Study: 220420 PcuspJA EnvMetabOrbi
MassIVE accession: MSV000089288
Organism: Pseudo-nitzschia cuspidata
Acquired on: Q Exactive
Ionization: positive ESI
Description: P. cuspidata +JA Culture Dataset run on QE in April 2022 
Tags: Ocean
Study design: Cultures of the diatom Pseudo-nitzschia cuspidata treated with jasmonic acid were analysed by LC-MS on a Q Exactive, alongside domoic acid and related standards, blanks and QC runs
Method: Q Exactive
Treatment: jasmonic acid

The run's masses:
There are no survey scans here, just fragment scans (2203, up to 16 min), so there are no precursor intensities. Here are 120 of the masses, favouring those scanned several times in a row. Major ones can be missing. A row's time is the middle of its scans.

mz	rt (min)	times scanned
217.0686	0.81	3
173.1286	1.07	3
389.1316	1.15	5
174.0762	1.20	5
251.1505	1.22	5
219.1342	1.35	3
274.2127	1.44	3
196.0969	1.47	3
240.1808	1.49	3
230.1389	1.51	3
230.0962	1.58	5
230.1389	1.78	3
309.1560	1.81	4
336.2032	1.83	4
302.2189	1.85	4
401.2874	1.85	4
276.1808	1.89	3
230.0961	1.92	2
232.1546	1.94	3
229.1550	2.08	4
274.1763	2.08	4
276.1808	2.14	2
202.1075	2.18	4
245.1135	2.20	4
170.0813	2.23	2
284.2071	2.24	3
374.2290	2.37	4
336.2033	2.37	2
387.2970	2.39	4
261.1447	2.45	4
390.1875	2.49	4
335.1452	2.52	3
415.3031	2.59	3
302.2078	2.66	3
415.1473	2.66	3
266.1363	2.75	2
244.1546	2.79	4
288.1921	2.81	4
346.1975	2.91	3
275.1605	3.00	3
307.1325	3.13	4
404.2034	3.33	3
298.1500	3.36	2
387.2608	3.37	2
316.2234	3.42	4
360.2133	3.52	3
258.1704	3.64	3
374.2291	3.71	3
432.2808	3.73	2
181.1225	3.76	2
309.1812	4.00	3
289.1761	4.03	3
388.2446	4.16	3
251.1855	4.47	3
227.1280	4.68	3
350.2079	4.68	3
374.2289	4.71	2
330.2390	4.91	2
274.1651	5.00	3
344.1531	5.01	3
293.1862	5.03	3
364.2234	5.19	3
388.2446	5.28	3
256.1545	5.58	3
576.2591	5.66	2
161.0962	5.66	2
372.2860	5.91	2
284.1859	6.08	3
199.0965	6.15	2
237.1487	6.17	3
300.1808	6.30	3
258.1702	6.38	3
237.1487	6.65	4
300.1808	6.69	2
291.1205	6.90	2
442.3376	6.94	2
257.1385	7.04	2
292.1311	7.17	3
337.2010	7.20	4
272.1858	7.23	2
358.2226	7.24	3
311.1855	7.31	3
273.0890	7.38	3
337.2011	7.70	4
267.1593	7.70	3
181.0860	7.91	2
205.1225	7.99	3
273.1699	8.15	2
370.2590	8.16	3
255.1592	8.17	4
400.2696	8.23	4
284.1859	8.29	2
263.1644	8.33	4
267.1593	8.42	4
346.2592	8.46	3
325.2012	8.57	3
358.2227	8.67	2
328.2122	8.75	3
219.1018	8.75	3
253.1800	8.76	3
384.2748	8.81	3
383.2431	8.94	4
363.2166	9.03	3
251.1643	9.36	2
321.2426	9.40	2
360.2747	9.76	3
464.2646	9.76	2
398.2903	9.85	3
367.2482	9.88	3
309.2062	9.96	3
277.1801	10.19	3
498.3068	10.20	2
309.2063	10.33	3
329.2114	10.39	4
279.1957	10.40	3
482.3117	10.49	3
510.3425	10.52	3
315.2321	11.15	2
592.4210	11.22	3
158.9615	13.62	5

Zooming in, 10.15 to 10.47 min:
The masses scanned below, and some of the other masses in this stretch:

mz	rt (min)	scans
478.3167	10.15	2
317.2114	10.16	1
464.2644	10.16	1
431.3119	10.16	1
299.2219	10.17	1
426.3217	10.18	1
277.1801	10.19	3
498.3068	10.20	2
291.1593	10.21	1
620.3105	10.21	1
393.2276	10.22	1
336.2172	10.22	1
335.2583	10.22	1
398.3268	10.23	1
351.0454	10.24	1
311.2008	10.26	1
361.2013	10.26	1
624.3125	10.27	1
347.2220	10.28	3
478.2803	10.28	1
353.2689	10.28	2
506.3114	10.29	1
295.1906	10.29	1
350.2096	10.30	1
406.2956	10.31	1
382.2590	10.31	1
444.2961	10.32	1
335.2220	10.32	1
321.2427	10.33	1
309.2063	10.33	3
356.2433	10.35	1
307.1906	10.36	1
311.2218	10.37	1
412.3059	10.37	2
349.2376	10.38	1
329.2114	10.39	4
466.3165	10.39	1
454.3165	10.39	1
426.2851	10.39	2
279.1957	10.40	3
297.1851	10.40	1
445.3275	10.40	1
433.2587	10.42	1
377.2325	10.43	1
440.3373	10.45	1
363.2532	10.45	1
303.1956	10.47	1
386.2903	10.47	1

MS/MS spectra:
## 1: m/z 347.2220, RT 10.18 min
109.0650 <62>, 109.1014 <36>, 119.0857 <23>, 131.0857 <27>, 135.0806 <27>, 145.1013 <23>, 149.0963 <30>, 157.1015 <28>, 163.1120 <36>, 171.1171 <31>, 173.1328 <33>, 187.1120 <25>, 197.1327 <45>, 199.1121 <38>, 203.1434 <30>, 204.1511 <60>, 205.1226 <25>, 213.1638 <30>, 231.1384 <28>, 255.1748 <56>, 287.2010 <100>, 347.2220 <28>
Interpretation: C21H31O4+; most likely C21H30O4 as [M+H]+. No structure assigned.
Peaks: 347.2220 precursor | 287.2010 C19H27O2+ (C2H4O2 lost) | 255.1748 C18H23O+ (C3H8O3 lost) | 231.1384 C15H19O2+ (C6H12O2 lost) | 213.1638 C16H21+ (C5H10O4 lost) | 205.1226 C13H17O2+ (C8H14O2 lost) | 204.1511 C14H20O+• | 203.1434 C14H19O+ (C7H12O3 lost) | 199.1121 C14H15O+ (C7H16O3 lost) | 197.1327 C15H17+ (C6H14O4 lost) | 187.1120 C13H15O+ (C8H16O3 lost) | 173.1328 C13H17+ (C8H14O4 lost) | 171.1171 C13H15+ (C8H16O4 lost) | 163.1120 C11H15O+ (C10H16O3 lost) | 157.1015 C12H13+ (C9H18O4 lost) | 149.0963 C10H13O+ (C11H18O3 lost) | 145.1013 C11H13+ | 135.0806 C9H11O+ | 131.0857 C10H11+ | 119.0857 C9H11+ | 109.1014 C8H13+ | 109.0650 C7H9O+

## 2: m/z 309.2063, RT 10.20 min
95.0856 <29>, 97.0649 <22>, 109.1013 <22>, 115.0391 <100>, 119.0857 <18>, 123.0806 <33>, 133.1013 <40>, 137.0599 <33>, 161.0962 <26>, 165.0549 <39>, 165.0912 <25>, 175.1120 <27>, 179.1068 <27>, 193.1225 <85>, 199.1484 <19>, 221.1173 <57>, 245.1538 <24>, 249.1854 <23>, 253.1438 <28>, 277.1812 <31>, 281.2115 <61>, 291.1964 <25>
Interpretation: Ion formula C18H29O4+; adduct and structure open.
Peaks: 291.1964 C18H27O3+ (H2O lost) | 281.2115 C17H29O3+ (CO lost) | 253.1438 C14H21O4+ (C4H8 lost) | 249.1854 C16H25O2+ (C2H4O2 lost) | 245.1538 C16H21O2+ | 221.1173 C13H17O3+ (C5H12O lost) | 199.1484 C15H19+ | 193.1225 C12H17O2+ (C6H12O2 lost) | 179.1068 C11H15O2+ (C7H14O2 lost) | 175.1120 C12H15O+ (C6H14O3 lost) | 165.0912 C10H13O2+ (C8H16O2 lost) | 165.0549 C9H9O3+ (C9H20O lost) | 161.0962 C11H13O+ (C7H16O3 lost) | 137.0599 C8H9O2+ (C10H20O2 lost) | 119.0857 C9H11+ (C9H18O4 lost) | 115.0391 C5H7O3+ (C13H22O lost) | 109.1013 C8H13+ | 97.0649 C6H9O+ | 95.0856 C7H11+

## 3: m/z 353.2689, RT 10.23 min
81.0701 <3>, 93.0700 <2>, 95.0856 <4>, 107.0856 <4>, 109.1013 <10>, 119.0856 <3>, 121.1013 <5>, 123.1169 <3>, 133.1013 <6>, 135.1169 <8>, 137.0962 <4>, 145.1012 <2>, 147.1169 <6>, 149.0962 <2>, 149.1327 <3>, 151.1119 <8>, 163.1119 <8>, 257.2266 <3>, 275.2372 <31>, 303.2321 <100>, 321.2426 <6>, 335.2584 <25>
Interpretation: C21H37O4+; most likely C21H36O4 as [M+H]+. No structure assigned.
Peaks: 335.2584 C21H35O3+ (H2O lost) | 321.2426 C20H33O3+ (CH4O lost) | 303.2321 C20H31O2+ | 275.2372 C19H31O+ (C2H6O3 lost) | 163.1119 C11H15O+ (C10H22O3 lost) | 151.1119 C10H15O+ | 147.1169 C11H15+ | 137.0962 C9H13O+ | 135.1169 C10H15+ | 109.1013 C8H13+ | 107.0856 C8H11+ | 95.0856 C7H11+
Structure candidates for C21H36O4 [M+H]+, most likely first: CCCCCC1(O)C(C)=C(C)C(=O)C1CCCCCCCC(=O)OC: 0.07 | CCCCC1C(=O)C(C)=C(C)C1(O)CCCCCCCCC(=O)OC: 0.04 | none of these: 0.89

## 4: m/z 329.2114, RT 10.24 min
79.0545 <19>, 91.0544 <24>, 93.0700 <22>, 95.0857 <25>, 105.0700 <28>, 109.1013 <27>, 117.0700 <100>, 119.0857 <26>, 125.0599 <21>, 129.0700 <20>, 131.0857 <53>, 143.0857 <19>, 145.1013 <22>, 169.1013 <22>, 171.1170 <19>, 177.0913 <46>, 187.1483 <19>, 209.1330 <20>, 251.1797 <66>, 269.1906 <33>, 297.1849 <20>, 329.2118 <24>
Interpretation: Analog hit: FA 20:5;O | [M+H-H2O]+ | delta +27.9949 | +CO. Ion formula C21H29O3+. The link is tentative.
Peaks: 329.2118 precursor | 269.1906 C19H25O+ (C2H4O2 lost) | 209.1330 C16H17+ (C5H12O3 lost) | 187.1483 C14H19+ (C7H10O3 lost) | 177.0913 C11H13O2+ (C10H16O lost) | 171.1170 C13H15+ (C8H14O3 lost) | 169.1013 C13H13+ (C8H16O3 lost) | 145.1013 C11H13+ (C10H16O3 lost) | 143.0857 C11H11+ (C10H18O3 lost) | 131.0857 C10H11+ (C11H18O3 lost) | 129.0700 C10H9+ | 119.0857 C9H11+ | 117.0700 C9H9+ | 109.1013 C8H13+ | 105.0700 C8H9+ | 95.0857 C7H11+ | 93.0700 C7H9+ | 91.0544 C7H7+ | 79.0545 C6H7+

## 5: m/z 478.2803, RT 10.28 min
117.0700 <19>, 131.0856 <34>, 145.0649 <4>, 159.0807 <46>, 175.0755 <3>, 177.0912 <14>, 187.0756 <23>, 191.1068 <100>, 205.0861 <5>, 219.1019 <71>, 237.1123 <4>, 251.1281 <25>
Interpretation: Tentative composition C26H40NO7+.
Peaks: 251.1281 C14H19O4+ | 219.1019 C13H15O3+ | 205.0861 C12H13O3+ | 191.1068 C12H15O2+ | 187.0756 C12H11O2+ | 177.0912 C11H13O2+ | 159.0807 C11H11O+ | 131.0856 C10H11+ | 117.0700 C9H9+

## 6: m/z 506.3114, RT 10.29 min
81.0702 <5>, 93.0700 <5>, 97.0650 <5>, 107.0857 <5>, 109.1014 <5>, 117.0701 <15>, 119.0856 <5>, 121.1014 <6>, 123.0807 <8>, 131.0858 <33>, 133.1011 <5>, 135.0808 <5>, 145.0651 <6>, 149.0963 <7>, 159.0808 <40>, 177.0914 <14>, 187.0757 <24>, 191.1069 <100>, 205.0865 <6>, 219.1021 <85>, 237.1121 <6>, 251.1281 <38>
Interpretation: C28H44NO7+; most likely C28H40O7 as [M+NH4]+. No structure assigned.
Peaks: 251.1281 C14H19O4+ | 237.1121 C13H17O4+ | 219.1021 C13H15O3+ | 205.0865 C12H13O3+ | 191.1069 C12H15O2+ | 187.0757 C12H11O2+ | 177.0914 C11H13O2+ | 159.0808 C11H11O+ | 149.0963 C10H13O+ | 145.0651 C10H9O+ | 135.0808 C9H11O+ | 131.0858 C10H11+ | 119.0856 C9H11+ | 117.0701 C9H9+ | 109.1014 C8H13+ | 107.0857 C8H11+ | 97.0650 C6H9O+ | 93.0700 C7H9+ | 81.0702 C6H9+

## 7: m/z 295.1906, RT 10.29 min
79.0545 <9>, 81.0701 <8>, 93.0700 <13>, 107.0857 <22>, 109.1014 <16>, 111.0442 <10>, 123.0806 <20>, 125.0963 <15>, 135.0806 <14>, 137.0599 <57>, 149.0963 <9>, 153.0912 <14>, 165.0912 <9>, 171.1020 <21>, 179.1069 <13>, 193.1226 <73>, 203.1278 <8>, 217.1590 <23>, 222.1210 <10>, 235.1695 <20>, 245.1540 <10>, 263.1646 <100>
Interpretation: C17H27O4+; most likely C17H26O4 as [M+H]+. No structure assigned.
Peaks: 263.1646 C16H23O3+ (CH4O lost) | 245.1540 C16H21O2+ | 235.1695 C15H23O2+ (C2H4O2 lost) | 217.1590 C15H21O+ (C2H6O3 lost) | 203.1278 C10H19O4+ (C7H8 lost) | 193.1226 C12H17O2+ (C5H10O2 lost) | 179.1069 C11H15O2+ (C6H12O2 lost) | 171.1020 C9H15O3+ (C8H12O lost) | 165.0912 C10H13O2+ (C7H14O2 lost) | 153.0912 C9H13O2+ (C8H14O2 lost) | 149.0963 C10H13O+ (C7H14O3 lost) | 137.0599 C8H9O2+ (C9H18O2 lost) | 135.0806 C9H11O+ (C8H16O3 lost) | 125.0963 C8H13O+ (C9H14O3 lost) | 111.0442 C6H7O2+ (C11H20O2 lost) | 109.1014 C8H13+ (C9H14O4 lost) | 107.0857 C8H11+ (C9H16O4 lost) | 93.0700 C7H9+ | 81.0701 C6H9+ | 79.0545 C6H7+

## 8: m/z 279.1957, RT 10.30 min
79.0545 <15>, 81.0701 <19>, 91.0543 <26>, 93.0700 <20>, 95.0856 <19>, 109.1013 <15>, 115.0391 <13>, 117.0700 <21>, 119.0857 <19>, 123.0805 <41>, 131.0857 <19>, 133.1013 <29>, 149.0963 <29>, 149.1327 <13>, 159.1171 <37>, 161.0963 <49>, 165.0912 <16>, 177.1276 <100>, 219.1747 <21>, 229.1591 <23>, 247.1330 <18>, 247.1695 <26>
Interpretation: Ion formula C17H27O3+; adduct and structure open.
Peaks: 247.1695 C16H23O2+ (CH4O lost) | 229.1591 C16H21O+ | 219.1747 C15H23O+ (C2H4O2 lost) | 177.1276 C12H17O+ (C5H10O2 lost) | 165.0912 C10H13O2+ (C7H14O lost) | 161.0963 C11H13O+ (C6H14O2 lost) | 159.1171 C12H15+ (C5H12O3 lost) | 149.1327 C11H17+ (C6H10O3 lost) | 149.0963 C10H13O+ (C7H14O2 lost) | 131.0857 C10H11+ (C7H16O3 lost) | 119.0857 C9H11+ (C8H16O3 lost) | 117.0700 C9H9+ (C8H18O3 lost) | 115.0391 C5H7O3+ (C12H20 lost) | 109.1013 C8H13+ (C9H14O3 lost) | 95.0856 C7H11+ (C10H16O3 lost) | 93.0700 C7H9+ (C10H18O3 lost) | 91.0543 C7H7+ (C10H20O3 lost) | 81.0701 C6H9+ (C11H18O3 lost) | 79.0545 C6H7+

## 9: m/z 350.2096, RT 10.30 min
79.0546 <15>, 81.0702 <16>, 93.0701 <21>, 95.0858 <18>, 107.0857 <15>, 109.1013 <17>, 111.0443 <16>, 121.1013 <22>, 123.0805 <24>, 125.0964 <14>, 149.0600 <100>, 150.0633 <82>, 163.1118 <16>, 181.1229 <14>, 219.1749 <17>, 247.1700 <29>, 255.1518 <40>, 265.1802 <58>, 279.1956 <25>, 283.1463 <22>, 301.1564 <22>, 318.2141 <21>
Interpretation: Small ions: 163.1118 C11H15O+, 125.0964 C8H13O+, 111.0443 C6H7O2+, 109.1013 C8H13+, 107.0857 C8H11+, 95.0858 C7H11+, 93.0701 C7H9+, 81.0702 C6H9+, 79.0546 C6H7+. Formula: undetermined. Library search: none.

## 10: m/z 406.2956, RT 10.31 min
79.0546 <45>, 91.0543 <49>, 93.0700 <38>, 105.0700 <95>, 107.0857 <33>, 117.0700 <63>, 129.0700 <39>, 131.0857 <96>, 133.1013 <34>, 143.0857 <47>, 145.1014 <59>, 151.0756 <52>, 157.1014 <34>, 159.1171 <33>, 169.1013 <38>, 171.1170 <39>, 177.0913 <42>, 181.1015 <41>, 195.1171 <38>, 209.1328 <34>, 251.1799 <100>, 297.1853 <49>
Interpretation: C24H40NO4+; most likely C24H36O4 as [M+NH4]+. No structure assigned.
Peaks: 209.1328 C16H17+ | 195.1171 C15H15+ | 181.1015 C14H13+ | 177.0913 C11H13O2+ | 171.1170 C13H15+ | 169.1013 C13H13+ | 159.1171 C12H15+ | 157.1014 C12H13+ | 151.0756 C9H11O2+ | 145.1014 C11H13+ | 143.0857 C11H11+ | 131.0857 C10H11+ | 129.0700 C10H9+ | 117.0700 C9H9+ | 107.0857 C8H11+ | 105.0700 C8H9+ | 93.0700 C7H9+ | 91.0543 C7H7+ | 79.0546 C6H7+

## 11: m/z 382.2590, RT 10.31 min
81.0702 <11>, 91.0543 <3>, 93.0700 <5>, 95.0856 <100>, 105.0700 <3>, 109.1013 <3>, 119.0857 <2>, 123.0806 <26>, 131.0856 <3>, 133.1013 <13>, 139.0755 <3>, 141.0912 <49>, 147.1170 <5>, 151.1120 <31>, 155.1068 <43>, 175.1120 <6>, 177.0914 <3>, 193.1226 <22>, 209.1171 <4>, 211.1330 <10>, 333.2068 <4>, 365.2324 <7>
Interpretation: C21H36NO5+; most likely C21H32O5 as [M+NH4]+. No structure assigned. Likely class: Fatty Acyls.
Peaks: 365.2324 C21H33O5+ (NH3 lost) | 333.2068 C20H29O4+ | 211.1330 C12H19O3+ (C9H17NO2 lost) | 209.1171 C12H17O3+ (C9H19NO2 lost) | 193.1226 C12H17O2+ (C9H19NO3 lost) | 175.1120 C12H15O+ | 155.1068 C9H15O2+ | 151.1120 C10H15O+ | 147.1170 C11H15+ | 141.0912 C8H13O2+ | 95.0856 C7H11+ | 93.0700 C7H9+ | 81.0702 C6H9+

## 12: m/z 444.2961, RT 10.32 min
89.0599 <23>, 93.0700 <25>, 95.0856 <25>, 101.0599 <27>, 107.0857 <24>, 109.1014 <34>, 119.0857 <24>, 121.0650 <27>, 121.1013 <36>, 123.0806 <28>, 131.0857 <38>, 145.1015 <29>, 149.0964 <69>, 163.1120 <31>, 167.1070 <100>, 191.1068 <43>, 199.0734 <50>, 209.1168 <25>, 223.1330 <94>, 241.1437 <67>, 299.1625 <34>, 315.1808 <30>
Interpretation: C23H42NO7+; most likely C23H38O7 as [M+NH4]+. No structure assigned.
Peaks: 315.1808 C16H27O6+ (C7H15NO lost) | 241.1437 C13H21O4+ | 223.1330 C13H19O3+ | 209.1168 C12H17O3+ | 191.1068 C12H15O2+ | 167.1070 C10H15O2+ | 163.1120 C11H15O+ | 149.0964 C10H13O+ | 145.1015 C11H13+ | 131.0857 C10H11+ | 121.0650 C8H9O+ | 119.0857 C9H11+ | 109.1014 C8H13+ | 107.0857 C8H11+ | 101.0599 C5H9O2+ | 95.0856 C7H11+ | 93.0700 C7H9+ | 89.0599 C4H9O2+

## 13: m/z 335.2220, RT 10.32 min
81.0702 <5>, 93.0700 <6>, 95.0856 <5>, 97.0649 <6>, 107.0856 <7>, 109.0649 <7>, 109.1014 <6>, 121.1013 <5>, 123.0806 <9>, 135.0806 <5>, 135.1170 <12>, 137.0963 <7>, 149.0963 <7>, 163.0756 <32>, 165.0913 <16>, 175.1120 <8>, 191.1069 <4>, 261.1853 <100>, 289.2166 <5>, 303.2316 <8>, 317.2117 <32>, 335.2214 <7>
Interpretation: Ion formula C20H31O4+; adduct and structure open.
Peaks: 335.2214 precursor | 317.2117 C20H29O3+ (H2O lost) | 289.2166 C19H29O2+ (CH2O2 lost) | 261.1853 C17H25O2+ (C3H6O2 lost) | 191.1069 C12H15O2+ (C8H16O2 lost) | 175.1120 C12H15O+ (C8H16O3 lost) | 165.0913 C10H13O2+ (C10H18O2 lost) | 163.0756 C10H11O2+ (C10H20O2 lost) | 149.0963 C10H13O+ (C10H18O3 lost) | 137.0963 C9H13O+ (C11H18O3 lost) | 135.1170 C10H15+ | 135.0806 C9H11O+ | 109.1014 C8H13+ | 109.0649 C7H9O+ | 107.0856 C8H11+ | 97.0649 C6H9O+ | 95.0856 C7H11+ | 93.0700 C7H9+ | 81.0702 C6H9+

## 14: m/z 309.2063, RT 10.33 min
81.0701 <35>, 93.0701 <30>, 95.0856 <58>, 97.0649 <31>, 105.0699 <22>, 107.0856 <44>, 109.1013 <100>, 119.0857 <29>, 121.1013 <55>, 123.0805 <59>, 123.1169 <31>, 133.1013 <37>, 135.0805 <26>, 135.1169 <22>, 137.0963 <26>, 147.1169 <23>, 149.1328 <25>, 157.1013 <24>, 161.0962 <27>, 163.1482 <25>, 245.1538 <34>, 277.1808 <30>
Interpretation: Ion formula C18H29O4+; adduct and structure open.
Peaks: 277.1808 C17H25O3+ (CH4O lost) | 245.1538 C16H21O2+ | 163.1482 C12H19+ (C6H10O4 lost) | 161.0962 C11H13O+ (C7H16O3 lost) | 157.1013 C12H13+ | 149.1328 C11H17+ (C7H12O4 lost) | 147.1169 C11H15+ (C7H14O4 lost) | 137.0963 C9H13O+ (C9H16O3 lost) | 135.1169 C10H15+ (C8H14O4 lost) | 135.0805 C9H11O+ (C9H18O3 lost) | 123.1169 C9H15+ (C9H14O4 lost) | 119.0857 C9H11+ (C9H18O4 lost) | 109.1013 C8H13+ | 107.0856 C8H11+ | 105.0699 C8H9+ | 97.0649 C6H9O+ | 95.0856 C7H11+ | 93.0701 C7H9+ | 81.0701 C6H9+

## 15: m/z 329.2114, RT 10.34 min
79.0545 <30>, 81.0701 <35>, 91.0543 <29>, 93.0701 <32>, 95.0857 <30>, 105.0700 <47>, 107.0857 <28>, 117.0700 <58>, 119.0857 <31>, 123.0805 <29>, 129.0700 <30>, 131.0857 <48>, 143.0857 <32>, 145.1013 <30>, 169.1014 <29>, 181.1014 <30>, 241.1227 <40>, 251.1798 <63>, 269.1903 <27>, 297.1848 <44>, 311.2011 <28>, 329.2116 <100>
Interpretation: Ion formula C21H29O3+; adduct and structure open.
Peaks: 329.2116 precursor | 311.2011 C21H27O2+ (H2O lost) | 297.1848 C20H25O2+ (CH4O lost) | 269.1903 C19H25O+ (C2H4O2 lost) | 251.1798 C19H23+ (C2H6O3 lost) | 241.1227 C16H17O2+ (C5H12O lost) | 181.1014 C14H13+ (C7H16O3 lost) | 169.1014 C13H13+ (C8H16O3 lost) | 145.1013 C11H13+ (C10H16O3 lost) | 143.0857 C11H11+ (C10H18O3 lost) | 131.0857 C10H11+ (C11H18O3 lost) | 129.0700 C10H9+ | 119.0857 C9H11+ | 117.0700 C9H9+ | 107.0857 C8H11+ | 105.0700 C8H9+ | 95.0857 C7H11+ | 93.0701 C7H9+ | 91.0543 C7H7+ | 81.0701 C6H9+ | 79.0545 C6H7+

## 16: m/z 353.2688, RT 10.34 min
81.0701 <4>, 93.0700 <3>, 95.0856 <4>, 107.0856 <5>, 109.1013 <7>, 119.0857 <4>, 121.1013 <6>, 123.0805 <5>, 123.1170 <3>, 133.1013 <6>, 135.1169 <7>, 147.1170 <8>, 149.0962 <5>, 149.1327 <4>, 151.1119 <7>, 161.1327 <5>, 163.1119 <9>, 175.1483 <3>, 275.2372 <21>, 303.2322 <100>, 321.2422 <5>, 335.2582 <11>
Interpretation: C21H37O4+; most likely C21H36O4 as [M+H]+. No structure assigned.
Peaks: 335.2582 C21H35O3+ (H2O lost) | 321.2422 C20H33O3+ (CH4O lost) | 303.2322 C20H31O2+ | 275.2372 C19H31O+ (C2H6O3 lost) | 163.1119 C11H15O+ (C10H22O3 lost) | 161.1327 C12H17+ (C9H20O4 lost) | 151.1119 C10H15O+ | 149.1327 C11H17+ | 149.0962 C10H13O+ | 147.1170 C11H15+ | 135.1169 C10H15+ | 119.0857 C9H11+ | 109.1013 C8H13+ | 107.0856 C8H11+ | 95.0856 C7H11+

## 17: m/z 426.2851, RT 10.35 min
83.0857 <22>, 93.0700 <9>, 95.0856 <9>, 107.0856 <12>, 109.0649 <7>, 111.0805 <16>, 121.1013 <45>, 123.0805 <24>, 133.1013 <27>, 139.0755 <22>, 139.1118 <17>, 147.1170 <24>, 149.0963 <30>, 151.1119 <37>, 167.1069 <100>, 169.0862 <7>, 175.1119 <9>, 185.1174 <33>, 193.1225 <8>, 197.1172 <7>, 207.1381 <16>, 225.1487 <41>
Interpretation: C23H40NO6+; most likely C23H36O6 as [M+NH4]+. No structure assigned.
Peaks: 225.1487 C13H21O3+ | 207.1381 C13H19O2+ | 197.1172 C11H17O3+ | 193.1225 C12H17O2+ | 185.1174 C10H17O3+ | 175.1119 C12H15O+ | 169.0862 C9H13O3+ | 167.1069 C10H15O2+ | 151.1119 C10H15O+ | 149.0963 C10H13O+ | 147.1170 C11H15+ | 139.1118 C9H15O+ | 139.0755 C8H11O2+ | 111.0805 C7H11O+ | 109.0649 C7H9O+ | 107.0856 C8H11+ | 95.0856 C7H11+ | 93.0700 C7H9+ | 83.0857 C6H11+

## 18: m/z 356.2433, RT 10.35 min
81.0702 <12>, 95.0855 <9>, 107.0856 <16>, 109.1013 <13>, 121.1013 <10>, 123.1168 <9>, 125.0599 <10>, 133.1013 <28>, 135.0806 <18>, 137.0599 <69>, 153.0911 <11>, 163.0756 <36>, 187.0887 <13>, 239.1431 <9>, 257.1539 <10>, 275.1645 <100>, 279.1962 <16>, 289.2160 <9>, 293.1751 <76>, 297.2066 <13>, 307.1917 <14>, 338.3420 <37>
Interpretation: C19H34NO5+; most likely C19H30O5 as [M+NH4]+. No structure assigned.
Peaks: 297.2066 C17H29O4+ (C2H5NO lost) | 293.1751 C17H25O4+ | 279.1962 C17H27O3+ (C2H7NO2 lost) | 275.1645 C17H23O3+ | 257.1539 C17H21O2+ | 239.1431 C17H19O+ | 163.0756 C10H11O2+ | 153.0911 C9H13O2+ | 137.0599 C8H9O2+ | 135.0806 C9H11O+ | 125.0599 C7H9O2+ | 123.1168 C9H15+ | 109.1013 C8H13+ | 107.0856 C8H11+ | 95.0855 C7H11+ | 81.0702 C6H9+

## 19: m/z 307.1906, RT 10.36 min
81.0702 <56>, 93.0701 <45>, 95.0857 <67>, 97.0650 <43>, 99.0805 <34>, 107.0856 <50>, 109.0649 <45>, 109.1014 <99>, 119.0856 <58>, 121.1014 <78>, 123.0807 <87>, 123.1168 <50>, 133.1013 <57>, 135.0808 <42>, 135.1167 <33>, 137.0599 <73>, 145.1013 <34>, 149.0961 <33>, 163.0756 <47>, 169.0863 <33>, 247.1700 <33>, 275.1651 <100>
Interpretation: Ion formula C18H27O4+; adduct and structure open.
Peaks: 275.1651 C17H23O3+ (CH4O lost) | 247.1700 C16H23O2+ (C2H4O2 lost) | 169.0863 C9H13O3+ (C9H14O lost) | 163.0756 C10H11O2+ (C8H16O2 lost) | 149.0961 C10H13O+ (C8H14O3 lost) | 145.1013 C11H13+ (C7H14O4 lost) | 137.0599 C8H9O2+ (C10H18O2 lost) | 135.1167 C10H15+ (C8H12O4 lost) | 135.0808 C9H11O+ (C9H16O3 lost) | 123.1168 C9H15+ (C9H12O4 lost) | 119.0856 C9H11+ (C9H16O4 lost) | 109.1014 C8H13+ (C10H14O4 lost) | 109.0649 C7H9O+ (C11H18O3 lost) | 107.0856 C8H11+ | 99.0805 C6H11O+ | 97.0650 C6H9O+ | 95.0857 C7H11+ | 93.0701 C7H9+ | 81.0702 C6H9+

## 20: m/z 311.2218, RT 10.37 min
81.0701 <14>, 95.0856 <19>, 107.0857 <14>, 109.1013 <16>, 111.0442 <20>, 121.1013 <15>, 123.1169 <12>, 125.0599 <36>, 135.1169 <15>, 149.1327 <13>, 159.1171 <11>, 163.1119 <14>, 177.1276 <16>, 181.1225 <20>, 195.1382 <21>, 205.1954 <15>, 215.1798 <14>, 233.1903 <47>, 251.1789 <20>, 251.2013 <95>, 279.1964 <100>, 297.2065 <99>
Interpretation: C18H31O4+; most likely C18H30O4 as [M+H]+. No structure assigned.
Peaks: 297.2065 C17H29O4+ (CH2 lost) | 279.1964 C17H27O3+ (CH4O lost) | 251.2013 C16H27O2+ (C2H4O2 lost) | 233.1903 C16H25O+ (C2H6O3 lost) | 215.1798 C16H23+ | 205.1954 C15H25+ (C3H6O4 lost) | 195.1382 C12H19O2+ (C6H12O2 lost) | 181.1225 C11H17O2+ (C7H14O2 lost) | 177.1276 C12H17O+ (C6H14O3 lost) | 163.1119 C11H15O+ (C7H16O3 lost) | 159.1171 C12H15+ | 149.1327 C11H17+ (C7H14O4 lost) | 135.1169 C10H15+ (C8H16O4 lost) | 125.0599 C7H9O2+ (C11H22O2 lost) | 123.1169 C9H15+ (C9H16O4 lost) | 111.0442 C6H7O2+ | 109.1013 C8H13+ | 107.0857 C8H11+ | 95.0856 C7H11+ | 81.0701 C6H9+

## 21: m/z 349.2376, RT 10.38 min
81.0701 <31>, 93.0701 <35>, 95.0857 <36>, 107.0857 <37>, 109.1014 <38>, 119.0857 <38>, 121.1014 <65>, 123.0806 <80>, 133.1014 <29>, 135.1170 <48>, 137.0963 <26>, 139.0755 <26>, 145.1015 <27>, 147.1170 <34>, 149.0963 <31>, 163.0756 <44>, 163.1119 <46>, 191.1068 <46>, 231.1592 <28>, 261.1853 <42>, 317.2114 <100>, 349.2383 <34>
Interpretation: Ion formula C21H33O4+; adduct and structure open.
Peaks: 349.2383 precursor | 317.2114 C20H29O3+ (CH4O lost) | 261.1853 C17H25O2+ (C4H8O2 lost) | 231.1592 C12H23O4+ (C9H10 lost) | 191.1068 C12H15O2+ (C9H18O2 lost) | 163.1119 C11H15O+ (C10H18O3 lost) | 163.0756 C10H11O2+ (C11H22O2 lost) | 149.0963 C10H13O+ | 147.1170 C11H15+ | 145.1015 C11H13+ | 139.0755 C8H11O2+ | 137.0963 C9H13O+ | 135.1170 C10H15+ | 119.0857 C9H11+ | 109.1014 C8H13+ | 107.0857 C8H11+ | 95.0857 C7H11+ | 93.0701 C7H9+ | 81.0701 C6H9+

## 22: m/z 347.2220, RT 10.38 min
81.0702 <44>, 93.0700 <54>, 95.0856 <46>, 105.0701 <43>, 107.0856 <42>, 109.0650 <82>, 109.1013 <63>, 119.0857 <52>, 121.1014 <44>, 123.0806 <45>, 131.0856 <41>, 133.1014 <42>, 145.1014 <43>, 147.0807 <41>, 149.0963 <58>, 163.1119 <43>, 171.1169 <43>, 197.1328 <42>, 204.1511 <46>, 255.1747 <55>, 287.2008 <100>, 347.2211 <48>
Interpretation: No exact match. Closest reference: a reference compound, CC(=O)OCC(=CC(=O)O)CCC1=C(C)CC(=O)C2C(C)(C)CCCC12C ([M+H]+ 377.2323), shifted by -30.0106 (-CH2O). That gives C21H30O4 ([M+H]+). The scaffold is a hypothesis.
Peaks: 347.2211 precursor | 287.2008 C19H27O2+ (C2H4O2 lost) | 171.1169 C13H15+ (C8H16O4 lost) | 163.1119 C11H15O+ (C10H16O3 lost) | 149.0963 C10H13O+ (C11H18O3 lost) | 147.0807 C10H11O+ | 145.1014 C11H13+ | 131.0856 C10H11+ | 119.0857 C9H11+ | 109.1013 C8H13+ | 109.0650 C7H9O+ | 107.0856 C8H11+ | 105.0701 C8H9+ | 95.0856 C7H11+ | 93.0700 C7H9+ | 81.0702 C6H9+

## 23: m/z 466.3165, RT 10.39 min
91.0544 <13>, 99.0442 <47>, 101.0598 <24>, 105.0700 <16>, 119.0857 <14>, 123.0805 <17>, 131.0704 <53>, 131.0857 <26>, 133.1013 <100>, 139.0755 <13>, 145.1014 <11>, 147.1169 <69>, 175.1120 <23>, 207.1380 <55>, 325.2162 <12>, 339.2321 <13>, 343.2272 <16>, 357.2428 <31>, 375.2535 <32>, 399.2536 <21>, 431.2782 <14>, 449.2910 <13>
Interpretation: Ion formula C26H44NO6+; adduct and structure open.
Peaks: 449.2910 C26H41O6+ (NH3 lost) | 399.2536 C25H35O4+ | 375.2535 C23H35O4+ (C3H9NO2 lost) | 357.2428 C23H33O3+ | 339.2321 C23H31O2+ | 207.1380 C13H19O2+ | 175.1120 C12H15O+ | 147.1169 C11H15+ | 145.1014 C11H13+ | 139.0755 C8H11O2+ | 131.0857 C10H11+ | 131.0704 C6H11O3+ | 119.0857 C9H11+ | 105.0700 C8H9+ | 101.0598 C5H9O2+ | 99.0442 C5H7O2+ | 91.0544 C7H7+

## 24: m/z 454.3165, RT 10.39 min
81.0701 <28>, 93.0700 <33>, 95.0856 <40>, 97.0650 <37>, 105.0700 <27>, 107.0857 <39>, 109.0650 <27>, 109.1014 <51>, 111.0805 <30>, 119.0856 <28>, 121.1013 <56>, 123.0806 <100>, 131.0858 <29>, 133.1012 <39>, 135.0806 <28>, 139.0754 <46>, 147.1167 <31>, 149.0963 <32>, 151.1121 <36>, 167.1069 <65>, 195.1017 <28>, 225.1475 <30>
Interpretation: Tentative composition C25H44NO6+.
Peaks: 195.1017 C11H15O3+ | 167.1069 C10H15O2+ | 151.1121 C10H15O+ | 149.0963 C10H13O+ | 147.1167 C11H15+ | 139.0754 C8H11O2+ | 135.0806 C9H11O+ | 131.0858 C10H11+ | 119.0856 C9H11+ | 111.0805 C7H11O+ | 109.1014 C8H13+ | 109.0650 C7H9O+ | 107.0857 C8H11+ | 105.0700 C8H9+ | 97.0650 C6H9O+ | 95.0856 C7H11+ | 93.0700 C7H9+ | 81.0701 C6H9+

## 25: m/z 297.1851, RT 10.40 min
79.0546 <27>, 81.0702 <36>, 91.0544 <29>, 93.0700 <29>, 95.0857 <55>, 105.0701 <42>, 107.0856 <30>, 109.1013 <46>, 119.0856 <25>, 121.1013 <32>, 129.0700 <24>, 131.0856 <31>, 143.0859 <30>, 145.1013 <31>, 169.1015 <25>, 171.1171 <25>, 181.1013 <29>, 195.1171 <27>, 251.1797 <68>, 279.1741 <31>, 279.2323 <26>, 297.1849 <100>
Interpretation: Ion formula C20H25O2+; adduct and structure open.
Peaks: 297.1849 precursor | 279.1741 C20H23O+ (H2O lost) | 251.1797 C19H23+ (CH2O2 lost) | 195.1171 C15H15+ (C5H10O2 lost) | 181.1013 C14H13+ (C6H12O2 lost) | 171.1171 C13H15+ (C7H10O2 lost) | 169.1015 C13H13+ (C7H12O2 lost) | 145.1013 C11H13+ (C9H12O2 lost) | 143.0859 C11H11+ (C9H14O2 lost) | 131.0856 C10H11+ (C10H14O2 lost) | 129.0700 C10H9+ (C10H16O2 lost) | 119.0856 C9H11+ (C11H14O2 lost) | 109.1013 C8H13+ (C12H12O2 lost) | 107.0856 C8H11+ (C12H14O2 lost) | 105.0701 C8H9+ (C12H16O2 lost) | 95.0857 C7H11+ | 93.0700 C7H9+ | 91.0544 C7H7+ | 81.0702 C6H9+ | 79.0546 C6H7+

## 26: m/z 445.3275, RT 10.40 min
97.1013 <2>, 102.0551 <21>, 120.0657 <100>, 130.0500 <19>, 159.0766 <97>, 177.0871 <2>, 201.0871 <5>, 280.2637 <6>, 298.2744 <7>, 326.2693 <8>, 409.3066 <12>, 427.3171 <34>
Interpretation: C23H45N2O6+; most likely C23H44N2O6 as [M+H]+. No structure assigned. Likely class: Carboxylic acids and derivatives.
Peaks: 427.3171 C23H43N2O5+ (H2O lost) | 409.3066 C23H41N2O4+ (2 H2O lost) | 326.2693 C19H36NO3+ (C4H9NO3 lost) | 298.2744 C18H36NO2+ (C5H9NO4 lost) | 280.2637 C18H34NO+ (C5H11NO5 lost) | 201.0871 C8H13N2O4+ | 159.0766 C6H11N2O3+ | 130.0500 C5H8NO3+ | 120.0657 C4H10NO3+ | 102.0551 C4H8NO2+

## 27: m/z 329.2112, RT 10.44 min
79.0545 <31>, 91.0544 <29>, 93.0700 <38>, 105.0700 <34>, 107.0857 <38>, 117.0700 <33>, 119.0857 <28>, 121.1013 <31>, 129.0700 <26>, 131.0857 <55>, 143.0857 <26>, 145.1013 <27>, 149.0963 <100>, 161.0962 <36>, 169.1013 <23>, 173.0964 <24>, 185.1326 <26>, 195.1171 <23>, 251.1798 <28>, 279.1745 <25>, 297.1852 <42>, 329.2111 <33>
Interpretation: Ion formula C21H29O3+; adduct and structure open.
Peaks: 329.2111 precursor | 297.1852 C20H25O2+ (CH4O lost) | 279.1745 C20H23O+ | 251.1798 C19H23+ (C2H6O3 lost) | 195.1171 C15H15+ (C6H14O3 lost) | 185.1326 C14H17+ (C7H12O3 lost) | 173.0964 C12H13O+ (C9H16O2 lost) | 169.1013 C13H13+ (C8H16O3 lost) | 161.0962 C11H13O+ (C10H16O2 lost) | 149.0963 C10H13O+ (C11H16O2 lost) | 145.1013 C11H13+ (C10H16O3 lost) | 143.0857 C11H11+ (C10H18O3 lost) | 131.0857 C10H11+ (C11H18O3 lost) | 129.0700 C10H9+ | 119.0857 C9H11+ | 117.0700 C9H9+ | 107.0857 C8H11+ | 105.0700 C8H9+ | 93.0700 C7H9+ | 91.0544 C7H7+ | 79.0545 C6H7+

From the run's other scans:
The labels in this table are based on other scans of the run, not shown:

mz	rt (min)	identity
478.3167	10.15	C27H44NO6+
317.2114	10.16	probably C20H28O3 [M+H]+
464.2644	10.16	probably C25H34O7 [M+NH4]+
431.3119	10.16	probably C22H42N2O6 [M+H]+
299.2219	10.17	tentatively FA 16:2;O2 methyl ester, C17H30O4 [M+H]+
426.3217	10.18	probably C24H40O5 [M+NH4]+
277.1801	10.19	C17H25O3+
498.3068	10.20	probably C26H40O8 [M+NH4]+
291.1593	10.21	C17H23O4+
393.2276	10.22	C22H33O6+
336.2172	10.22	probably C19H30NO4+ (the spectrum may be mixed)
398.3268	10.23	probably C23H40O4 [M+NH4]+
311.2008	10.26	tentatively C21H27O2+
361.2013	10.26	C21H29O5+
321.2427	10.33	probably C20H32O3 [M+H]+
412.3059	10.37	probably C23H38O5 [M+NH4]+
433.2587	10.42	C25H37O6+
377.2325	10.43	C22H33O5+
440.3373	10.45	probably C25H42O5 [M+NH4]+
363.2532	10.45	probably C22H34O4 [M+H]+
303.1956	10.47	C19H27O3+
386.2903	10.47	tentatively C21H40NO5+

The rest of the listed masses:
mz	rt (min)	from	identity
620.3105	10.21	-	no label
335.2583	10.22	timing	probably [M+H-H2O]+ of the molecule that gives 353.2689 (C21H36O4)
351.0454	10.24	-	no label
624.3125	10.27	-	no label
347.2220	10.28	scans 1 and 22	probably C21H30O4 [M+H]+
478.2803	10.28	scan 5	tentatively C26H40NO7+
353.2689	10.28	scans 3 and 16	probably C21H36O4 [M+H]+
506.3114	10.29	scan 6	probably C28H40O7 [M+NH4]+
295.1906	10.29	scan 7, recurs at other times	probably C17H26O4 [M+H]+ (perhaps background, or a peak's tail)
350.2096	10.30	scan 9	no label
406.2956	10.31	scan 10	probably C24H36O4 [M+NH4]+
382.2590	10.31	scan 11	probably C21H32O5 [M+NH4]+
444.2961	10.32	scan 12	probably C23H38O7 [M+NH4]+
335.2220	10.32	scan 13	C20H31O4+
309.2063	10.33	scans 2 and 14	C18H29O4+
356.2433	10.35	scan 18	probably C19H30O5 [M+NH4]+
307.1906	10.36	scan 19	C18H27O4+
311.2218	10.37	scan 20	probably C18H30O4 [M+H]+
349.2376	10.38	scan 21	C21H33O4+
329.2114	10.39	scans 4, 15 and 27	C21H29O3+
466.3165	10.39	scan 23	C26H44NO6+
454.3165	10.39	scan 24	tentatively C25H44NO6+
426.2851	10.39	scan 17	probably C23H36O6 [M+NH4]+
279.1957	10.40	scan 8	C17H27O3+
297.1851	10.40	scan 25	C20H25O2+
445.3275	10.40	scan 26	probably C23H44N2O6 [M+H]+

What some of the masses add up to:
- At 10.28 min, 2 masses probably come from one molecule, C21H36O4: 353.2689 [M+H]+ and 335.2583 [M+H-H2O]+.